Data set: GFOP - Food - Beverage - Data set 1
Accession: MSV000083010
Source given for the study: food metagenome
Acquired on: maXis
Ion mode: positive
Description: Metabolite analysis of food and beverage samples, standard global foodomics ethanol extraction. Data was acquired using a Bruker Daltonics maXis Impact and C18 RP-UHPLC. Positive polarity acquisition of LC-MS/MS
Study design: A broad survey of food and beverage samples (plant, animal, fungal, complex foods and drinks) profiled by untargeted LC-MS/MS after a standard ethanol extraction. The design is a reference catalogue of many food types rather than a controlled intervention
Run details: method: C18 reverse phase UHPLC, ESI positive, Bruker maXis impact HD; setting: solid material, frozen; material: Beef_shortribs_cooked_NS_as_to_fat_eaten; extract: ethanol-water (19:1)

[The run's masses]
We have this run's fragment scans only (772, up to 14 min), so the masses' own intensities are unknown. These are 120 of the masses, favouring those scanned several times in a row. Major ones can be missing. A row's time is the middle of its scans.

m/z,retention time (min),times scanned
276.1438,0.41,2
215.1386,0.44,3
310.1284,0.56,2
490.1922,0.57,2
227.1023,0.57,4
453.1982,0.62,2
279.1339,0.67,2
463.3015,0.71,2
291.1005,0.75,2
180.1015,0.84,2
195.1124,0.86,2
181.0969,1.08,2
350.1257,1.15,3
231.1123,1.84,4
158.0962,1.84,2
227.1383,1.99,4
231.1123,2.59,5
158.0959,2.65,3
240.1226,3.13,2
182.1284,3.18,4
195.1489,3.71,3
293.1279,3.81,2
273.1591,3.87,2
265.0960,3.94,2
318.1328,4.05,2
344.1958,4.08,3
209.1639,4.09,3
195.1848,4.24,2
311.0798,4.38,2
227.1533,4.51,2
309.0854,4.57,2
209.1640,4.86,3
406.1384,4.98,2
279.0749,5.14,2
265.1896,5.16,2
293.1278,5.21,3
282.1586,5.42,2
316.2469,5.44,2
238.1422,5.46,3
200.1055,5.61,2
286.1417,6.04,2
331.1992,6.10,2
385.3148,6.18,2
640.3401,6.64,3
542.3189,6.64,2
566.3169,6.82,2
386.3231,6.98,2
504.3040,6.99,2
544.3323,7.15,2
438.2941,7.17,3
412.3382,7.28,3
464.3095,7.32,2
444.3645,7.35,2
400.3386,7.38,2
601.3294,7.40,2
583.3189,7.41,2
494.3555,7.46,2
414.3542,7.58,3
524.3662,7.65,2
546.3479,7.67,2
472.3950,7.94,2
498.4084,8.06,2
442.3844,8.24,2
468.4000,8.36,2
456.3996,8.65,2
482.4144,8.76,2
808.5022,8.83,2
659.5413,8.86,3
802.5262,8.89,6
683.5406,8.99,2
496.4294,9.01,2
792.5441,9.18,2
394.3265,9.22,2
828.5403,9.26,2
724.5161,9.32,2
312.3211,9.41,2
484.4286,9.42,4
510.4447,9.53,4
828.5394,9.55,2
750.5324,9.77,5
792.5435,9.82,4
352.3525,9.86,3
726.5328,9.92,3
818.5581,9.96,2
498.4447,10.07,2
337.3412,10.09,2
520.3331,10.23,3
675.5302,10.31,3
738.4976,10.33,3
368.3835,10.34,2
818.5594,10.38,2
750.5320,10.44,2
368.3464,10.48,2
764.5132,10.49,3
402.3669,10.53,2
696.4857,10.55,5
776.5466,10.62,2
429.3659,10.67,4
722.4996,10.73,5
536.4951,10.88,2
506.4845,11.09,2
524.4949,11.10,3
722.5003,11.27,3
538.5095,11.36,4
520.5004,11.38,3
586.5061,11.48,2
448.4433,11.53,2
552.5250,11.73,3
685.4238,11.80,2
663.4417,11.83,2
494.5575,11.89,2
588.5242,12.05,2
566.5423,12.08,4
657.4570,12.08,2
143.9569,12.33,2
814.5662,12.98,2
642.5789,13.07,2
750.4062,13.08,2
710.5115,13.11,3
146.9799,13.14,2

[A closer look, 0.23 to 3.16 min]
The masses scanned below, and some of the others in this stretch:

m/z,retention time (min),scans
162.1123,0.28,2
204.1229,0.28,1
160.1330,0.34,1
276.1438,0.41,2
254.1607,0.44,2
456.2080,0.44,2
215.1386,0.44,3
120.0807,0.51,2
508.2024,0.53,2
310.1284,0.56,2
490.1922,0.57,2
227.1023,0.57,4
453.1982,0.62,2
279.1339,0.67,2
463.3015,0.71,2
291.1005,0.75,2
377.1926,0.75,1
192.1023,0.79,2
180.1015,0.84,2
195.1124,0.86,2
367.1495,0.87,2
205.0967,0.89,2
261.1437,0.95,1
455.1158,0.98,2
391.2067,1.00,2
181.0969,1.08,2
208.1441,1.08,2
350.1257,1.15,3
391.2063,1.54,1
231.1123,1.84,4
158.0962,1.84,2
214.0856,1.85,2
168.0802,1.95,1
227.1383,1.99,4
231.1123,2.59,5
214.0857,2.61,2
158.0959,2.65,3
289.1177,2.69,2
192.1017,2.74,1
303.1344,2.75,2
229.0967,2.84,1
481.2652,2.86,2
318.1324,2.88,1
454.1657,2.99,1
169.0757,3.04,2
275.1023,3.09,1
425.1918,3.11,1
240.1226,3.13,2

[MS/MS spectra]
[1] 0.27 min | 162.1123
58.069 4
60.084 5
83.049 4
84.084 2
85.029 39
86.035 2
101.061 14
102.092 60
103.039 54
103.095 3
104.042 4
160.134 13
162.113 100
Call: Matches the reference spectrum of Carnitine. Formula C7H15NO3, ion [M+H]+, structure C[N+](C)(C)CC(O)CC(=O)[O-]. Belongs to Organonitrogen compounds.
Peak assignments:
85.029 C4H5O2+ acylcarnitine marker
102.092 C5H12NO+ loss of C2H4O2
103.039 C4H7O3+ loss of C3H9N
162.113 C7H16NO3+ precursor

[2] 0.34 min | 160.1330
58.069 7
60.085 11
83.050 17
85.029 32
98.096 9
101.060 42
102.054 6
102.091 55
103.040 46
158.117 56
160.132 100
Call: Ion formula C8H18NO2+; adduct and structure open.
Peak assignments:
83.050 C5H7O+
85.029 C4H5O2+
98.096 C6H12N+ loss of C2H6O2
101.060 C5H9O2+ loss of C3H9N
102.054 C4H8NO2+ loss of C4H10
102.091 C5H12NO+ loss of C3H6O
160.132 C8H18NO2+ precursor

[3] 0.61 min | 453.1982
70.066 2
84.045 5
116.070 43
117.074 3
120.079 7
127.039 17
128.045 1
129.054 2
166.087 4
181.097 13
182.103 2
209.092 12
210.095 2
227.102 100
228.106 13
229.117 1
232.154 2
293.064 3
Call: Ion formula C20H29N4O8+; adduct and structure open.
Peak assignments:
84.045 C4H6NO+
116.070 C5H10NO2+
120.079 C8H10N+
127.039 C6H7O3+
181.097 C9H13N2O2+
209.092 C10H13N2O3+
227.102 C10H15N2O4+

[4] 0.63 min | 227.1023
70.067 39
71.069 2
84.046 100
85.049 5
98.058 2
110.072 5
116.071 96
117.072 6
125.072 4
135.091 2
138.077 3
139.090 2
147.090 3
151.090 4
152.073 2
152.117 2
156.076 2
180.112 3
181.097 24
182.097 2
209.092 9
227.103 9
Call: Level 2: PyroGlu-Pro | C10H14N2O4 | [M+H]+ | O=C1CCC(C(=O)N2CCCC2C(=O)O)N1. Class: Organic acids and derivatives > Carboxylic acids and derivatives.
Peak assignments:
84.046 C4H6NO+ from *C1CCC(=O)N1
98.058 C5H8NO+
116.071 C5H10NO2+
181.097 C9H13N2O2+ loss of CH2O2
209.092 C10H13N2O3+ loss of H2O
227.103 C10H15N2O4+ precursor

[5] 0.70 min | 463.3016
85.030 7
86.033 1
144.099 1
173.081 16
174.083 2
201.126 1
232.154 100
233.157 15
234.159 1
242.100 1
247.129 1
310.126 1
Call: Ion formula C22H43N2O8+; adduct and structure open.
Peak assignments:
173.081 C8H13O4+
232.154 C11H22NO4+

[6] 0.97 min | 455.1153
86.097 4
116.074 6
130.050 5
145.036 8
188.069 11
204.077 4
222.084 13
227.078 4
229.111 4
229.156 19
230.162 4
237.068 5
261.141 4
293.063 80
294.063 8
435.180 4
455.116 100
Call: Likely formula C18H24O12 ([M+Na]+, ion C18H24NaO12+). A better scan would help confirm this.
Candidates for C18H24O12 [M+Na]+, with the chance of each:
0.23 Griselinoside, COC(=O)C1=COC(OC2OC(CO)C(O)C(O)C2O)C2C(C(=O)OC)CC(=O)C12
0.08 Asperulosidic acid, CC(=O)OCC1=CC(O)C2C(C(=O)O)=COC(OC3OC(CO)C(O)C(O)C3O)C12
0.69 not listed
Peak assignments:
293.063 C12H14NaO7+
455.116 C18H24NaO12+ precursor

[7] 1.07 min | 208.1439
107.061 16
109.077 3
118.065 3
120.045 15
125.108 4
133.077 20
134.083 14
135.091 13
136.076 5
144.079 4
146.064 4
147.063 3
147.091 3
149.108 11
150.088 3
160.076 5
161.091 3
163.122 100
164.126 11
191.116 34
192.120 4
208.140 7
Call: Tentative composition C11H18N3O+.
Peak assignments:
107.061 C6H7N2+
120.045 C7H6NO+ loss of C4H12N2
125.108 C7H13N2+ loss of C4H5NO
133.077 C8H9N2+ loss of C3H9NO
135.091 C8H11N2+ loss of C3H7NO
136.076 C8H10NO+ loss of C3H8N2
149.108 C9H13N2+ loss of C2H5NO
163.122 C10H15N2+ loss of CH3NO
191.116 C11H15N2O+ loss of NH3

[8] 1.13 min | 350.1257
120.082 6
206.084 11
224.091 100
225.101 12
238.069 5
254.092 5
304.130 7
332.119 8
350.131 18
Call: No annotation.

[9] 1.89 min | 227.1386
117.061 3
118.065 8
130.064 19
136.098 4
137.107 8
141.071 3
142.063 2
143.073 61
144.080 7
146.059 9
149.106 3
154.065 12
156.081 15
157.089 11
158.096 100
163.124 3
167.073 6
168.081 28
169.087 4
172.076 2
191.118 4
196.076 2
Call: Ion formula C11H19N2O3+; adduct and structure open. A better scan would help confirm this.

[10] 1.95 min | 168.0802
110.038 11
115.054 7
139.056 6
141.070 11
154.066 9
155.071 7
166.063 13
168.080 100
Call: Likely formula C12H9N ([M+H]+, ion C12H10N+).
Candidates for C12H9N [M+H]+, with the chance of each:
0.29 Carbazole, c1ccc2c(c1)[nH]c1ccccc12
0.10 4H-benzo[de]quinoline, C1=Cc2cccc3nccc(c23)C1
0.04 5H-Indeno[1,2-b]pyridine, c1ccc2c(c1)Cc1cccnc1-2
0.57 not listed
Peak assignments:
115.054 C9H7+ loss of C3H3N
141.070 C11H9+ loss of HCN
154.066 C11H8N+ loss of CH2
168.080 C12H10N+ precursor

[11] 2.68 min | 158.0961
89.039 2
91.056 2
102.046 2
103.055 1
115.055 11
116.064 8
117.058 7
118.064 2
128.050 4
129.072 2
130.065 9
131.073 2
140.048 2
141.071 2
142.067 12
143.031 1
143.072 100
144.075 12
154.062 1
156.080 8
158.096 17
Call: Ion formula C11H12N+; adduct and structure open. Possibly formed in the source.
Peak assignments:
115.055 C9H7+ loss of C2H5N
130.065 C9H8N+ loss of C2H4
158.096 C11H12N+ precursor

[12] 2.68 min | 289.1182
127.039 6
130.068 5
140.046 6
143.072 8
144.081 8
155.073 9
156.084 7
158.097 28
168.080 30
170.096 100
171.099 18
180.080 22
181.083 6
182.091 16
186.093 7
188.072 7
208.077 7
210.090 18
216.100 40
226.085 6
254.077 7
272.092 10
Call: Likely formula C15H16N2O4 ([M+H]+, ion C15H17N2O4+).
Candidates for C15H16N2O4 [M+H]+, with the chance of each:
0.49 O=C(O)CCC1NC(C(=O)O)Cc2c1[nH]c1ccccc21
0.09 O=C(O)CCC1(C(=O)O)NCCc2c1[nH]c1ccccc21
0.42 not listed
Peak assignments:
127.039 C6H7O3+
144.081 C10H10N+
158.097 C11H12N+
168.080 C12H10N+
170.096 C12H12N+
180.080 C13H10N+
210.090 C14H12NO+ loss of CH5NO3
216.100 C13H14NO2+ loss of C2H3NO2
226.085 C14H12NO2+ loss of CH5NO2
272.092 C15H14NO4+ loss of NH3

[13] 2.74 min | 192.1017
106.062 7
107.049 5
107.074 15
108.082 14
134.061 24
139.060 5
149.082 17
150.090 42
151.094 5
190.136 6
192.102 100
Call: Ion formula C11H14NO2+; adduct and structure open. Class: Pyridines and derivatives.
Peak assignments:
107.049 C7H7O+ loss of C4H7NO
108.082 C7H10N+ loss of C4H4O2
134.061 C8H8NO+ loss of C3H6O
150.090 C9H12NO+ loss of C2H2O
192.102 C11H14NO2+ precursor

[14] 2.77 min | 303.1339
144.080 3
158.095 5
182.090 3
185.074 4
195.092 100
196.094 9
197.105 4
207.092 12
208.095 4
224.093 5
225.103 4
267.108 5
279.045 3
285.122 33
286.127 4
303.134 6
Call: Tentatively Aspergillspin B, OCC(O)C(O)CC(O)c1nccc2c1[nH]c1ccccc12 (C16H18N2O4, [M+H]+). Class: Harmala alkaloids.
Candidates for C16H18N2O4 [M+H]+, with the chance of each:
0.62 Aspergillspin B, OCC(O)C(O)CC(O)c1nccc2c1[nH]c1ccccc12
0.38 not listed
Peak assignments:
158.095 C11H12N+
195.092 C13H11N2+
207.092 C14H11N2+
225.103 C14H13N2O+ loss of C2H6O3
267.108 C16H15N2O2+ loss of 2 H2O
285.122 C16H17N2O3+ loss of H2O
303.134 C16H19N2O4+ precursor

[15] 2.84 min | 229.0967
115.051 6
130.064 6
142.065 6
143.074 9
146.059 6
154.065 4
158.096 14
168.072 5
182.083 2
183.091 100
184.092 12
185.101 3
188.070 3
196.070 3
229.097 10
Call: Likely CC1=NC(C(=O)O)Cc2c1[nH]c1ccccc21 (C13H12N2O2, [M+H]+).
Candidates for C13H12N2O2 [M+H]+, with the chance of each:
0.71 CC1=NC(C(=O)O)Cc2c1[nH]c1ccccc21
0.29 not listed
Peak assignments:
115.051 C4H7N2O2+
130.064 C9H8N+ indolylmethyl (quinolinium)
142.065 C10H8N+ loss of C3H5NO2
146.059 C9H8NO+ loss of C4H5NO
158.096 C11H12N+ loss of C2HNO2
183.091 C12H11N2+ loss of CH2O2
229.097 C13H13N2O2+ precursor

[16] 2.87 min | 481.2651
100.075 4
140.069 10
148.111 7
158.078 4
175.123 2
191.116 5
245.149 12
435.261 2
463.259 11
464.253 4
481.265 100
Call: Mass differences fit H2O to 463.259, CH2O2 to 435.261.

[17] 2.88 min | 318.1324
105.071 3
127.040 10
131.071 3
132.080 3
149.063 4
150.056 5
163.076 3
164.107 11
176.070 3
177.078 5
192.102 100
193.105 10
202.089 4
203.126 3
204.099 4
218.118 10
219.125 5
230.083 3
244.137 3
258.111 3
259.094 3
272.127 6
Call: Likely formula C17H19NO5 ([M+H]+, ion C17H20NO5+).
Peak assignments:
127.040 C6H7O3+
150.056 C8H8NO2+
164.107 C10H14NO+
192.102 C11H14NO2+
204.099 C12H14NO2+
218.118 C13H16NO2+
272.127 C16H18NO3+ loss of CH2O2

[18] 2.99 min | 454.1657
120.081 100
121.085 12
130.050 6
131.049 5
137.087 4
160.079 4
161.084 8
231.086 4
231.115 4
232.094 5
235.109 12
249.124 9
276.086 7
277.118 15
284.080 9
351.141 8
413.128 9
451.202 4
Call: Likely formula C20H27N3O7S ([M+H]+, ion C20H28N3O7S+). Class: Carboxylic acids and derivatives.
Candidates for C20H27N3O7S [M+H]+, with the chance of each:
0.16 C=CC[S+]([O-])CC(NC(=O)C(Cc1ccccc1)NC(=O)CCC(N)C(=O)O)C(=O)O (in silico)
0.84 not listed
Peak assignments:
120.081 C8H10N+
130.050 C5H8NO3+
131.049 C9H7O+
160.079 C7H14NOS+
231.086 C10H15O6+
284.080 C9H18NO7S+
351.141 C18H23O7+

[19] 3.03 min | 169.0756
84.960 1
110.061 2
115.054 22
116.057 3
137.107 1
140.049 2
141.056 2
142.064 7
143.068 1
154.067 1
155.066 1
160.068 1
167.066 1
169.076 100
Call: Tentatively Norharman, c1ccc2c(c1)[nH]c1cnccc12 (C11H8N2, [M+H]+). Class: Indoles and derivatives.
Candidates for C11H8N2 [M+H]+, with the chance of each:
0.57 Norharman, c1ccc2c(c1)[nH]c1cnccc12
0.05 5-Carboline, c1ccc2c(c1)[nH]c1ccncc12
0.38 not listed
Peak assignments:
115.054 C9H7+ loss of C2H2N2
140.049 C10H6N+ loss of CH3N
142.064 C10H8N+ loss of HCN
169.076 C11H9N2+ precursor

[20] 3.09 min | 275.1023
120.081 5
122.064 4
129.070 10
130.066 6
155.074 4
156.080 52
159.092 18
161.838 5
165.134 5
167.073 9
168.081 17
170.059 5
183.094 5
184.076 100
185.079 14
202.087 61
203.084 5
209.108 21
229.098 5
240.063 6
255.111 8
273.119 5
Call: Ranked ion formulas (unconfirmed): C14H15N2O4+, score 0.71. Top candidate: [M+H]+ of C14H14N2O4. Assuming C14H15N2O4+: assigned ions: 240.063 C14H10NO3+, 229.098 C13H13N2O2+, 202.087 C12H12NO2+, 184.076 C12H10NO+, 170.059 C11H8NO+, 168.081 C12H10N+, 159.092 C10H11N2+, 156.080 C11H10N+, 130.066 C9H8N+, 129.070 C10H9+, 120.081 C8H10N+.

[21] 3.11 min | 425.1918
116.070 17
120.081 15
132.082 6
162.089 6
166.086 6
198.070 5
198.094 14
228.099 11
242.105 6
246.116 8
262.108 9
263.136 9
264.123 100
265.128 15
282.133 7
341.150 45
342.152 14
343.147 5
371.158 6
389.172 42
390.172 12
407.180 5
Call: Likely formula C20H28N2O8 ([M+H]+, ion C20H29N2O8+). Class: Carboxylic acids and derivatives.
Candidates for C20H28N2O8 [M+H]+, with the chance of each:
0.19 O=C(CNC(Cc1ccccc1)C(=O)N1CCCC1C(=O)O)C(O)C(O)C(O)CO (in silico)
0.04 O=C(O)C1CCCN1C(=O)C(Cc1ccccc1)NCC1(O)OC(CO)C(O)C1O (in silico)
0.77 not listed
Peak assignments:
116.070 C5H10NO2+
120.081 C8H10N+
132.082 C9H10N+
166.086 C9H12NO2+
198.094 C6H16NO6+
228.099 C14H14NO2+
262.108 C14H16NO4+
263.136 C14H19N2O3+
264.123 C14H18NO4+
282.133 C14H20NO5+
341.150 C19H21N2O4+
343.147 C15H23N2O7+ loss of C5H6O
371.158 C20H23N2O5+ loss of 3 H2O
389.172 C20H25N2O6+ loss of 2 H2O
407.180 C20H27N2O7+ loss of H2O

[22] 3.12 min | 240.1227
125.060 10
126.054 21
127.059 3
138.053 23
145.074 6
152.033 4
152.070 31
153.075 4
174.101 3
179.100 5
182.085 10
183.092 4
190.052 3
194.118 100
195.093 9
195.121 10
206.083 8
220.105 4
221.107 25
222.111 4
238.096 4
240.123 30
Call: Tentative composition C12H18NO4+.
Peak assignments:
125.060 C7H9O2+
126.054 C6H8NO2+
138.053 C7H8NO2+
152.033 C7H6NO3+ loss of C5H12O
152.070 C8H10NO2+ loss of C4H8O2
194.118 C11H16NO2+ loss of CH2O2
240.123 C12H18NO4+ precursor

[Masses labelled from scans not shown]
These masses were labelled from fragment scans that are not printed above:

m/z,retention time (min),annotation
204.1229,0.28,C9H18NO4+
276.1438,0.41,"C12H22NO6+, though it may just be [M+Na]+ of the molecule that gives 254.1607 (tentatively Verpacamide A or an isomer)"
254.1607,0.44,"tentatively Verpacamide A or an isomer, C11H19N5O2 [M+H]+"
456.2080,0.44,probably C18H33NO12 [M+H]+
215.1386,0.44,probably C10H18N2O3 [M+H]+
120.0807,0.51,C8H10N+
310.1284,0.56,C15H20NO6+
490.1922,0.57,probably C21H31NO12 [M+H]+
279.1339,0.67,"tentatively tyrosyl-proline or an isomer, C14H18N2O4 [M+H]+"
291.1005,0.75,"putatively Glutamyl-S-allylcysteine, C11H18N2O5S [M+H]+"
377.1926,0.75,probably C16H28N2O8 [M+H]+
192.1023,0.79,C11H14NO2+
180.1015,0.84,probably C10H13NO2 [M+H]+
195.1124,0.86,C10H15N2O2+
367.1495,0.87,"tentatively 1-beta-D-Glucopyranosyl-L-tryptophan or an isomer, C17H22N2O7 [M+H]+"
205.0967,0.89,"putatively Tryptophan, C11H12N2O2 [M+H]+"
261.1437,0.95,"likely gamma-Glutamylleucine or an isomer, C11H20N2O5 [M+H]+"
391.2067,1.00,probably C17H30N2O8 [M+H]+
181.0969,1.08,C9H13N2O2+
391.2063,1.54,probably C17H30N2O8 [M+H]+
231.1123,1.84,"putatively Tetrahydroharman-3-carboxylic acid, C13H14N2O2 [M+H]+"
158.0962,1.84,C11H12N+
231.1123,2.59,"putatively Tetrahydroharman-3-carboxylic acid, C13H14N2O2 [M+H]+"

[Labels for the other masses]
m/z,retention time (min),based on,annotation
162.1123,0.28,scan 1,"putatively Carnitine, C7H15NO3 [M+H]+"
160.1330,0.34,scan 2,C8H18NO2+
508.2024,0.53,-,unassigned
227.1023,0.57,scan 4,"putatively PyroGlu-Pro, C10H14N2O4 [M+H]+"
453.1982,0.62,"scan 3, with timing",probably [2M+H]+ of the molecule that gives 227.1023 (putatively PyroGlu-Pro)
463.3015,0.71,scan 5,C22H43N2O8+
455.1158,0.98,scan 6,probably C18H24O12 [M+Na]+
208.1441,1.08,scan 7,tentatively C11H18N3O+
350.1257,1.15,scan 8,unassigned
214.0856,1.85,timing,probably [M+H-NH3]+ of the molecule that gives 231.1123 (putatively Tetrahydroharman-3-carboxylic acid)
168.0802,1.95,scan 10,probably C12H9N [M+H]+
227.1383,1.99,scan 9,probably C11H19N2O3+
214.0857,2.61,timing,probably [M+H-NH3]+ of the molecule that gives 231.1123 (putatively Tetrahydroharman-3-carboxylic acid)
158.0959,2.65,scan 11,C11H12N+
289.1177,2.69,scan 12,probably C15H16N2O4 [M+H]+
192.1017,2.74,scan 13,C11H14NO2+
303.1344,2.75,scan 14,"tentatively Aspergillspin B, C16H18N2O4 [M+H]+"
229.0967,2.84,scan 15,"likely CC1=NC(C(=O)O)Cc2c1[nH]c1ccccc21, C13H12N2O2 [M+H]+"
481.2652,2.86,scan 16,unassigned
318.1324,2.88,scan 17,probably C17H19NO5 [M+H]+
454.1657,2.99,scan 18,probably C20H27N3O7S [M+H]+
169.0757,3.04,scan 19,"tentatively Norharman, C11H8N2 [M+H]+"
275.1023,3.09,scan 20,unassigned
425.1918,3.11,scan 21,probably C20H28N2O8 [M+H]+
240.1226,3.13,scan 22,tentatively C12H18NO4+

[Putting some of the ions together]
- At 0.57 min, 2 masses probably come from one molecule, putatively PyroGlu-Pro (C10H14N2O4): 227.1023 [M+H]+ and 453.1982 [2M+H]+.
- At 1.84 min, 2 masses probably come from one molecule, putatively Tetrahydroharman-3-carboxylic acid (C13H14N2O2): 231.1123 [M+H]+ and 214.0856 [M+H-NH3]+.
- At 2.59 min, 2 masses probably come from one molecule, putatively Tetrahydroharman-3-carboxylic acid (C13H14N2O2): 231.1123 [M+H]+ and 214.0857 [M+H-NH3]+.